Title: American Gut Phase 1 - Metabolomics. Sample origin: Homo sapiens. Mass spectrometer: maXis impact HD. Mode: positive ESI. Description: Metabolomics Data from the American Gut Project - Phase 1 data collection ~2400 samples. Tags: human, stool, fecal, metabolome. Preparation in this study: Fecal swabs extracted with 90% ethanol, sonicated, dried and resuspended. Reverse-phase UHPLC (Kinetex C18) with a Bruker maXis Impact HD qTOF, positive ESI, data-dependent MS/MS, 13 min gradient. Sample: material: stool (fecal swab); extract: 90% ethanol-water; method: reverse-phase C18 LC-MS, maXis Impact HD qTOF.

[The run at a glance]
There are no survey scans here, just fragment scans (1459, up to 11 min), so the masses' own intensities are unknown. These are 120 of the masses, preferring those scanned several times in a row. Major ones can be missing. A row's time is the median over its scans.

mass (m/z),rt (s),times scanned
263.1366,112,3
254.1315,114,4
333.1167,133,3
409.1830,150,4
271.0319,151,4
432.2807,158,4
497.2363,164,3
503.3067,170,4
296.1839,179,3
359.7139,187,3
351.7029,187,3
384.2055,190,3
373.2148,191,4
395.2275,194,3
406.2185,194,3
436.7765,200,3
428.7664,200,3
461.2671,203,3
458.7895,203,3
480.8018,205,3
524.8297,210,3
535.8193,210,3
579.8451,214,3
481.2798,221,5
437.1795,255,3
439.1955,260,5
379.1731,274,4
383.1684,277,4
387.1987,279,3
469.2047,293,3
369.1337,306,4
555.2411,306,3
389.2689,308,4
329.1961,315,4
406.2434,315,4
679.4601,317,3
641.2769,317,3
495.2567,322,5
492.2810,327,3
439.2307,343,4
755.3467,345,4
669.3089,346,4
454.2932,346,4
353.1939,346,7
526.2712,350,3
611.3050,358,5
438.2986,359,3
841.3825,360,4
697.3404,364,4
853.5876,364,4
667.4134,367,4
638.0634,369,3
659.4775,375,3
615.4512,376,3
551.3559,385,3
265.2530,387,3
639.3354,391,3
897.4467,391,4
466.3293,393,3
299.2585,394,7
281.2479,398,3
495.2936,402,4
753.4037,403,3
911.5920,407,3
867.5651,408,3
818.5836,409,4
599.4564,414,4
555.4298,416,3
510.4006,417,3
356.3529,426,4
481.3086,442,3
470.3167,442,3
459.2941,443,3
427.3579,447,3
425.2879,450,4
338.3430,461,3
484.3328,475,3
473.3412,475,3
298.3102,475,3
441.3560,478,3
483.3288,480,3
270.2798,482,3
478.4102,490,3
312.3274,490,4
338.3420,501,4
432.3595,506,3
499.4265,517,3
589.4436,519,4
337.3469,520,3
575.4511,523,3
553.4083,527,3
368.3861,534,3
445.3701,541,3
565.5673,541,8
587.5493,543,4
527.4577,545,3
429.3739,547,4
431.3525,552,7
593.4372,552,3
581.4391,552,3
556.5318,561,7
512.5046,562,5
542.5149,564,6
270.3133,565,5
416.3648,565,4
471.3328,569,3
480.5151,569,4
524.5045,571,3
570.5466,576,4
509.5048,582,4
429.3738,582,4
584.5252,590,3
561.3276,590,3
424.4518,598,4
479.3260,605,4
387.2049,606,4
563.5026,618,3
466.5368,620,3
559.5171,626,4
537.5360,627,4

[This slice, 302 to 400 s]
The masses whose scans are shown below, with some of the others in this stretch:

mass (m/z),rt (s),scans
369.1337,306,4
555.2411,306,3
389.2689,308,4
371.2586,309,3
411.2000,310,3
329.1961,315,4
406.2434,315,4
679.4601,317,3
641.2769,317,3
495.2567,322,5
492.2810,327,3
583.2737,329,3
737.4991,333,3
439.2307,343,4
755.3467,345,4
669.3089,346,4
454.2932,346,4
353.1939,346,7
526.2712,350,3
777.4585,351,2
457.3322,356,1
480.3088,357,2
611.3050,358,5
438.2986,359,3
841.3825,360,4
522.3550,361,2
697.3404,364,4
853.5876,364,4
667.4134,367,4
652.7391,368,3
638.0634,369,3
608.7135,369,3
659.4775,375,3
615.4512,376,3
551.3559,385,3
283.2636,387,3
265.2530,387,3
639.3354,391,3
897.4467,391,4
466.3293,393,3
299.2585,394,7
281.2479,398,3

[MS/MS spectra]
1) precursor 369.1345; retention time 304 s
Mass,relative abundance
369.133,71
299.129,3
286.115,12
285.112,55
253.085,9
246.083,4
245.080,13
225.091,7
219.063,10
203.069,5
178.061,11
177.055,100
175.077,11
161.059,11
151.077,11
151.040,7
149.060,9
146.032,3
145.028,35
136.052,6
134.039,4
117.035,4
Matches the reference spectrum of curcumin. Formula C21H20O6, ion [M+H]+, structure COc1cc(C=CC(=O)CC(=O)C=Cc2ccc(O)c(OC)c2)ccc1O. Could also be COc1cc(C=CC(=O)C=C(O)C=Cc2ccc(O)c(OC)c2)ccc1O. Compound class: Phenylpropanoids and polyketides > Diarylheptanoids.
Fragment ions: 145.028 C9H5O2+; 149.060 C9H9O2+; 161.059 C10H9O2+; 177.055 C10H9O3+; 203.069 C12H11O3+; 225.091 C15H13O2+; 245.080 C14H13O4+; 253.085 C16H13O3+; 285.112 C17H17O4+ (C4H4O2 lost); 299.129 C18H19O4+ (C3H2O2 lost); 369.133 precursor

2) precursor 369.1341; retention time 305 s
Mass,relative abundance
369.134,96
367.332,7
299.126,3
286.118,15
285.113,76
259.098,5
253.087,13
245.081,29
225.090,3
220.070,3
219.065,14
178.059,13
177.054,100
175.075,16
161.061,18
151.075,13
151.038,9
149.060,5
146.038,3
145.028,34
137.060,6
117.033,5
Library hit: curcumin; C21H20O6; [M+H]+; C(C(=O)C=Cc1ccc(O)c(OC)c1)C(=O)C=Cc1ccc(O)c(OC)c1. The spectrum does not separate it from COc1ccc(C=CC(=O)CC(=O)C=Cc2cccc(O)c2OC)cc1O. Class: Phenylpropanoids and polyketides / Diarylheptanoids.
Fragment ions: 137.060 C8H9O2+; 145.028 C9H5O2+; 151.038 C8H7O3+; 151.075 C9H11O2+; 175.075 C11H11O2+; 177.054 C10H9O3+; 219.065 C12H11O4+; 245.081 C14H13O4+; 253.087 C16H13O3+; 285.113 C17H17O4+ (C4H4O2 lost); 299.126 C18H19O4+ (C3H2O2 lost); 369.134 precursor

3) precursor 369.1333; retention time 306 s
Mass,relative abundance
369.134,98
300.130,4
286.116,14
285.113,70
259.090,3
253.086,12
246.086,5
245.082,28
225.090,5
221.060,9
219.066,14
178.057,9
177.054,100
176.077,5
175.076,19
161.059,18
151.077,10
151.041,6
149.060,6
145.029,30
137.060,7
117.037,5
[M+H]+, C21H20O6, c1(C=CC(=O)CC(=O)C=Cc2ccc(O)c(OC)c2)ccc(O)c(OC)c1, curcumin [level 2] Alternative with the same formula: COc1ccc(C=CC(=O)CC(=O)C=Cc2cccc(O)c2OC)cc1O.
Fragment ions: 137.060 C8H9O2+; 145.029 C9H5O2+; 149.060 C9H9O2+; 161.059 C10H9O2+; 175.076 C11H11O2+; 177.054 C10H9O3+; 221.060 C15H9O2+; 225.090 C15H13O2+; 245.082 C14H13O4+; 253.086 C16H13O3+; 285.113 C17H17O4+ (C4H4O2 lost); 369.134 precursor

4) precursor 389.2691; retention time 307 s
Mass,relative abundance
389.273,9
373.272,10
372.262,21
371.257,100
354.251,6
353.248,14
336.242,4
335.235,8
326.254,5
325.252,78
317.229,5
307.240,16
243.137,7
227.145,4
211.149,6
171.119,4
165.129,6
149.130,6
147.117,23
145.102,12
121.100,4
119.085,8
Ion formula C24H37O4+; adduct and structure open.
Fragment ions: 119.085 C9H11+; 121.100 C9H13+; 147.117 C11H15+; 243.137 C16H19O2+; 307.240 C23H31+; 325.252 C23H33O+ (CH2O2 + H2O lost); 335.235 C24H31O+ (3 H2O lost); 353.248 C24H33O2+ (2 H2O lost); 371.257 C24H35O3+ (H2O lost)

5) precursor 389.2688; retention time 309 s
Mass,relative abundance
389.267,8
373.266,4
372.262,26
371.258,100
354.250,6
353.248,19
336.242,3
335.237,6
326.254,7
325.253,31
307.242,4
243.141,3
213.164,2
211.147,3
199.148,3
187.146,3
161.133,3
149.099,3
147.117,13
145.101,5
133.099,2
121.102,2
Ion formula C24H37O4+; adduct and structure open. Class: Steroids and steroid derivatives.
Fragment ions: 145.101 C11H13+; 147.117 C11H15+; 307.242 C23H31+; 325.253 C23H33O+ (CH2O2 + H2O lost); 335.237 C24H31O+ (3 H2O lost); 353.248 C24H33O2+ (2 H2O lost); 371.258 C24H35O3+ (H2O lost); 389.267 precursor

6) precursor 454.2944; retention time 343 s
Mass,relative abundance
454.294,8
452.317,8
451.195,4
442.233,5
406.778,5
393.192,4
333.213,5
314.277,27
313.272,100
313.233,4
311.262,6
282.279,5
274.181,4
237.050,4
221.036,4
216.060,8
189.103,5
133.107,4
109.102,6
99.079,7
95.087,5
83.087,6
Lipid: LPE 16:0 (C21H44NO7P, [M+H]+).
Fragment ions: 282.279 C18H36NO+; 313.272 C19H37O3+; 454.294 precursor

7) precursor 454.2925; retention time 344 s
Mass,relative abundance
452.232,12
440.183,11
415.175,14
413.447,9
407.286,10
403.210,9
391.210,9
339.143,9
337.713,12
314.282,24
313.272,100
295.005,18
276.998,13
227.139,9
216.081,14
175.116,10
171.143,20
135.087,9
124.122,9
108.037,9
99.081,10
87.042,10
LPE 16:0, C21H44NO7P, [M+H]+; lysophosphatidylethanolamine by its class-specific fragments.
Fragment ions: 227.139 C9H24O4P+; 313.272 C19H37O3+

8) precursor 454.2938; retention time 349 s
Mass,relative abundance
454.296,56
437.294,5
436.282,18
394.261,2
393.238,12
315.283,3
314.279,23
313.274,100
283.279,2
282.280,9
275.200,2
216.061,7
LPE 16:0, C21H44NO7P, [M+H]+; lysophosphatidylethanolamine by its class-specific fragments. The spectrum gives chain length, not branching or attachment site.
Fragment ions: 282.280 C18H36NO+; 313.274 C19H37O3+; 393.238 C19H38O6P+ (C2H7NO lost); 436.282 C21H43NO6P+ (H2O lost); 454.296 precursor

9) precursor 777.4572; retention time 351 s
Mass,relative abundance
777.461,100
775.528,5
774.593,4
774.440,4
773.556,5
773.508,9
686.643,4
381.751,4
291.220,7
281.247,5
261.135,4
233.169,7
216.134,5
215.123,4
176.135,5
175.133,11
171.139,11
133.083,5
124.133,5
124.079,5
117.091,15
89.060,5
Tentative composition C37H70NaO15+. Another ion of the same compound would help confirm this.

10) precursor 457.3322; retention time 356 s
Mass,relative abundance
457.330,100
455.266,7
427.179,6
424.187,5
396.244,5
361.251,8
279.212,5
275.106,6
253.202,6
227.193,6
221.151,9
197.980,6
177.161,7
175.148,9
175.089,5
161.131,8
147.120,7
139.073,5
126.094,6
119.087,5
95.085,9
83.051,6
Tentative composition C29H45O4+.

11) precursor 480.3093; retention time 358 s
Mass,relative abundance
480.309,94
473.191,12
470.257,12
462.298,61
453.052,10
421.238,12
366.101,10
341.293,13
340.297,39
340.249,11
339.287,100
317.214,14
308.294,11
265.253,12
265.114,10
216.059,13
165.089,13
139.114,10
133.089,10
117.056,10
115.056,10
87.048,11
[M+H]+ of LPE 18:1, C23H46NO7P (rule-based lipid annotation).
Fragment ions: 265.253 C18H33O+; 308.294 C20H38NO+; 339.287 C21H39O3+; 340.249 C19H34NO4+; 462.298 C23H45NO6P+ (H2O lost); 480.309 precursor

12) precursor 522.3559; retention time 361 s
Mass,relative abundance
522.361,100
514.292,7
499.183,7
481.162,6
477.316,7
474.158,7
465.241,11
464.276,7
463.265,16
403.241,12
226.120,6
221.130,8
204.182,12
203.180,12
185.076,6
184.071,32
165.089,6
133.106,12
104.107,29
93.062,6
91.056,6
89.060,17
[M+H]+ of LPC 18:1, C26H52NO7P (rule-based lipid annotation).
Fragment ions: 104.107 C5H14NO+; 203.180 C15H23+; 221.130 C10H22O3P+; 226.120 C8H21NO4P+; 464.276 C22H43NO7P+ (C4H10 lost); 522.361 precursor

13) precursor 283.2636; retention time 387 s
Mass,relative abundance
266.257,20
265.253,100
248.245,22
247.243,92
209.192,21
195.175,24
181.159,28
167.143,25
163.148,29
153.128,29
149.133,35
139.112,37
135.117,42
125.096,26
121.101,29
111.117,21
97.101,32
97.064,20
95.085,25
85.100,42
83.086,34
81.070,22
Ion formula C18H35O2+; adduct and structure open.
Fragment ions: 81.070 C6H9+; 83.086 C6H11+; 85.100 C6H13+; 95.085 C7H11+; 97.064 C6H9O+; 97.101 C7H13+; 111.117 C8H15+; 121.101 C9H13+; 125.096 C8H13O+; 135.117 C10H15+; 139.112 C9H15O+; 149.133 C11H17+; 167.143 C11H19O+; 181.159 C12H21O+; 195.175 C13H23O+ (C5H12O lost); 247.243 C18H31+ (2 H2O lost); 265.253 C18H33O+ (H2O lost)

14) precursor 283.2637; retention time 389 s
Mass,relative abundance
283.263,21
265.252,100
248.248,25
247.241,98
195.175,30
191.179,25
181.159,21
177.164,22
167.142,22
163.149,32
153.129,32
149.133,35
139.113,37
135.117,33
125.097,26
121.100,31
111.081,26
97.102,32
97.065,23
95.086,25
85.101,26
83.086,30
Ion formula C18H35O2+; adduct and structure open.
Fragment ions: 83.086 C6H11+; 85.101 C6H13+; 95.086 C7H11+; 97.065 C6H9O+; 97.102 C7H13+; 121.100 C9H13+; 135.117 C10H15+; 149.133 C11H17+; 167.142 C11H19O+; 181.159 C12H21O+; 247.241 C18H31+ (2 H2O lost); 265.252 C18H33O+ (H2O lost); 283.263 precursor

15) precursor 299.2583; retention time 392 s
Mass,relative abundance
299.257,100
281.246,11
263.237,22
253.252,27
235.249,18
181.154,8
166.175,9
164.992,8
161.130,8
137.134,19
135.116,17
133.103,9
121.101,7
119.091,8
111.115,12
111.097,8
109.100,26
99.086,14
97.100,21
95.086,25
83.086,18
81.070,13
Ion formula C18H35O3+; adduct and structure open.
Fragment ions: 81.070 C6H9+; 83.086 C6H11+; 95.086 C7H11+; 97.100 C7H13+; 109.100 C8H13+; 121.101 C9H13+; 135.116 C10H15+; 253.252 C17H33O+ (CH2O2 lost); 263.237 C18H31O+ (2 H2O lost); 281.246 C18H33O2+ (H2O lost); 299.257 precursor
Possible structures for C18H34O3 [M+H]+ (probability): FA 18:1+1O, CCCCCCCCC1OC1CCCCCCCC(=O)O, p=0.10; something else, p=0.90

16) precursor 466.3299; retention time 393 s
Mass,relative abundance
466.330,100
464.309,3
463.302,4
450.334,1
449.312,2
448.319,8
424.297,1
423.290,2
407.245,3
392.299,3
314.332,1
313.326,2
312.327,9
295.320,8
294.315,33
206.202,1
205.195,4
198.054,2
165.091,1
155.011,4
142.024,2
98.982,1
C23H49NO6P+; most likely C23H48NO6P as [M+H]+. No structure assigned. Class: Glycerophospholipids.
Fragment ions: 155.011 C3H8O5P+; 205.195 C15H25+; 294.315 C20H40N+; 312.327 C20H42NO+; 448.319 C23H47NO5P+ (H2O lost); 466.330 precursor
Possible structures for C23H48NO6P [M+H]+ (probability): CCCCCCCCC=CCCCCCCCCNCCOP(=O)(O)OCC(O)CO (in silico), p=0.09; something else, p=0.91

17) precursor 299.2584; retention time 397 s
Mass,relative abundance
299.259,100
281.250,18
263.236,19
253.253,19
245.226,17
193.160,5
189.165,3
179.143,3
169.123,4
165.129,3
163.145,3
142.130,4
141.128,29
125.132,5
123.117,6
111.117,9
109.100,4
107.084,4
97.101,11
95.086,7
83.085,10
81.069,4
Ion formula C18H35O3+; adduct and structure open. Class: Fatty Acyls.
Fragment ions: 81.069 C6H9+; 83.085 C6H11+; 95.086 C7H11+; 97.101 C7H13+; 107.084 C8H11+; 111.117 C8H15+; 123.117 C9H15+; 125.132 C9H17+; 141.128 C9H17O+; 245.226 C18H29+ (3 H2O lost); 253.253 C17H33O+ (CH2O2 lost); 263.236 C18H31O+ (2 H2O lost); 299.259 precursor

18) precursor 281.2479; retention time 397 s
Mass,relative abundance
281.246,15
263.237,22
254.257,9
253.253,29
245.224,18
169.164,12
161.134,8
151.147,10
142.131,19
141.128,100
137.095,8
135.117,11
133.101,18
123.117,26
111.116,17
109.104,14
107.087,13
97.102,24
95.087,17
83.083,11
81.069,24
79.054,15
Ion formula C18H33O2+; adduct and structure open.
Fragment ions: 79.054 C6H7+; 81.069 C6H9+; 97.102 C7H13+; 111.116 C8H15+; 123.117 C9H15+; 133.101 C10H13+; 135.117 C10H15+; 137.095 C9H13O+; 141.128 C9H17O+; 151.147 C11H19+; 253.253 C17H33O+ (CO lost); 263.237 C18H31O+ (H2O lost); 281.246 precursor

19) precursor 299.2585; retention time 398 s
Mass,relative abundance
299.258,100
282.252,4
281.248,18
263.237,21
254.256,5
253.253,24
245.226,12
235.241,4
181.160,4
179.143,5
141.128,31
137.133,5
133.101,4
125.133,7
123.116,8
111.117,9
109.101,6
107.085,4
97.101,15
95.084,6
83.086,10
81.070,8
Ion formula C18H35O3+; adduct and structure open.
Fragment ions: 81.070 C6H9+; 83.086 C6H11+; 95.084 C7H11+; 97.101 C7H13+; 107.085 C8H11+; 109.101 C8H13+; 111.117 C8H15+; 123.116 C9H15+; 125.133 C9H17+; 133.101 C10H13+; 137.133 C10H17+; 141.128 C9H17O+; 235.241 C17H31+ (CH2O2 + H2O lost); 245.226 C18H29+ (3 H2O lost); 253.253 C17H33O+ (CH2O2 lost); 263.237 C18H31O+ (2 H2O lost); 281.248 C18H33O2+ (H2O lost); 299.258 precursor

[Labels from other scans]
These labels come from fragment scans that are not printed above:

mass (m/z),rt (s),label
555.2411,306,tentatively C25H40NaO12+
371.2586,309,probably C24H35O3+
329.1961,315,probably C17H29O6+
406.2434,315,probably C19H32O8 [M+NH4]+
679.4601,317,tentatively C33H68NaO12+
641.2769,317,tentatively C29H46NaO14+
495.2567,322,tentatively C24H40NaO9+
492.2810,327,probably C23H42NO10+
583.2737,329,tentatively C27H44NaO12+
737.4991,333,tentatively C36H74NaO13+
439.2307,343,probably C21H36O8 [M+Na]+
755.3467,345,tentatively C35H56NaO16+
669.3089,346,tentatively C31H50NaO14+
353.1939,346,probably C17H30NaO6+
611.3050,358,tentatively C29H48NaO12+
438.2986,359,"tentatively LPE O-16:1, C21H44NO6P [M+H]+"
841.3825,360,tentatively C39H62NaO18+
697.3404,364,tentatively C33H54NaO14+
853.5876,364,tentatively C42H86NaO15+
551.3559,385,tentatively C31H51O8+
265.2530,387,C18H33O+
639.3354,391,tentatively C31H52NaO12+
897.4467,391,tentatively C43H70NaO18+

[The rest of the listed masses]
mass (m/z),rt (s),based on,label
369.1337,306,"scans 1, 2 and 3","putatively curcumin or an isomer, C21H20O6 [M+H]+"
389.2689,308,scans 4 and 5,C24H37O4+
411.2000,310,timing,probably [M+Na]+ of the molecule that gives 406.2434 (C19H32O8)
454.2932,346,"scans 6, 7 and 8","LPE 16:0, C21H44NO7P [M+H]+"
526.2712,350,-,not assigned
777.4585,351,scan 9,tentatively C37H70NaO15+
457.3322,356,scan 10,tentatively C29H45O4+
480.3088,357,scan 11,"LPE 18:1, C23H46NO7P [M+H]+"
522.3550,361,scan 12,"LPC 18:1, C26H52NO7P [M+H]+"
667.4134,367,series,"likely an ethoxylated polymer, in a series 44.026 Da apart in neutral mass"
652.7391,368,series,"likely an ethoxylated polymer, in a series 44.026 Da apart in neutral mass"
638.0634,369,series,"likely an ethoxylated polymer, in a series 44.026 Da apart in neutral mass"
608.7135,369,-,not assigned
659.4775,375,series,"likely an ethoxylated polymer, in a series 44.026 Da apart in neutral mass"
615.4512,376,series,"likely an ethoxylated polymer, in a series 44.026 Da apart in neutral mass"
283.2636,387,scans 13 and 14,C18H35O2+
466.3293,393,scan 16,probably C23H48NO6P [M+H]+
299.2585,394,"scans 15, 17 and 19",C18H35O3+
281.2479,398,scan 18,C18H33O2+

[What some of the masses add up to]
- At 315 s, 2 masses probably come from one molecule, C19H32O8: 406.2434 [M+NH4]+ and 411.2000 [M+Na]+.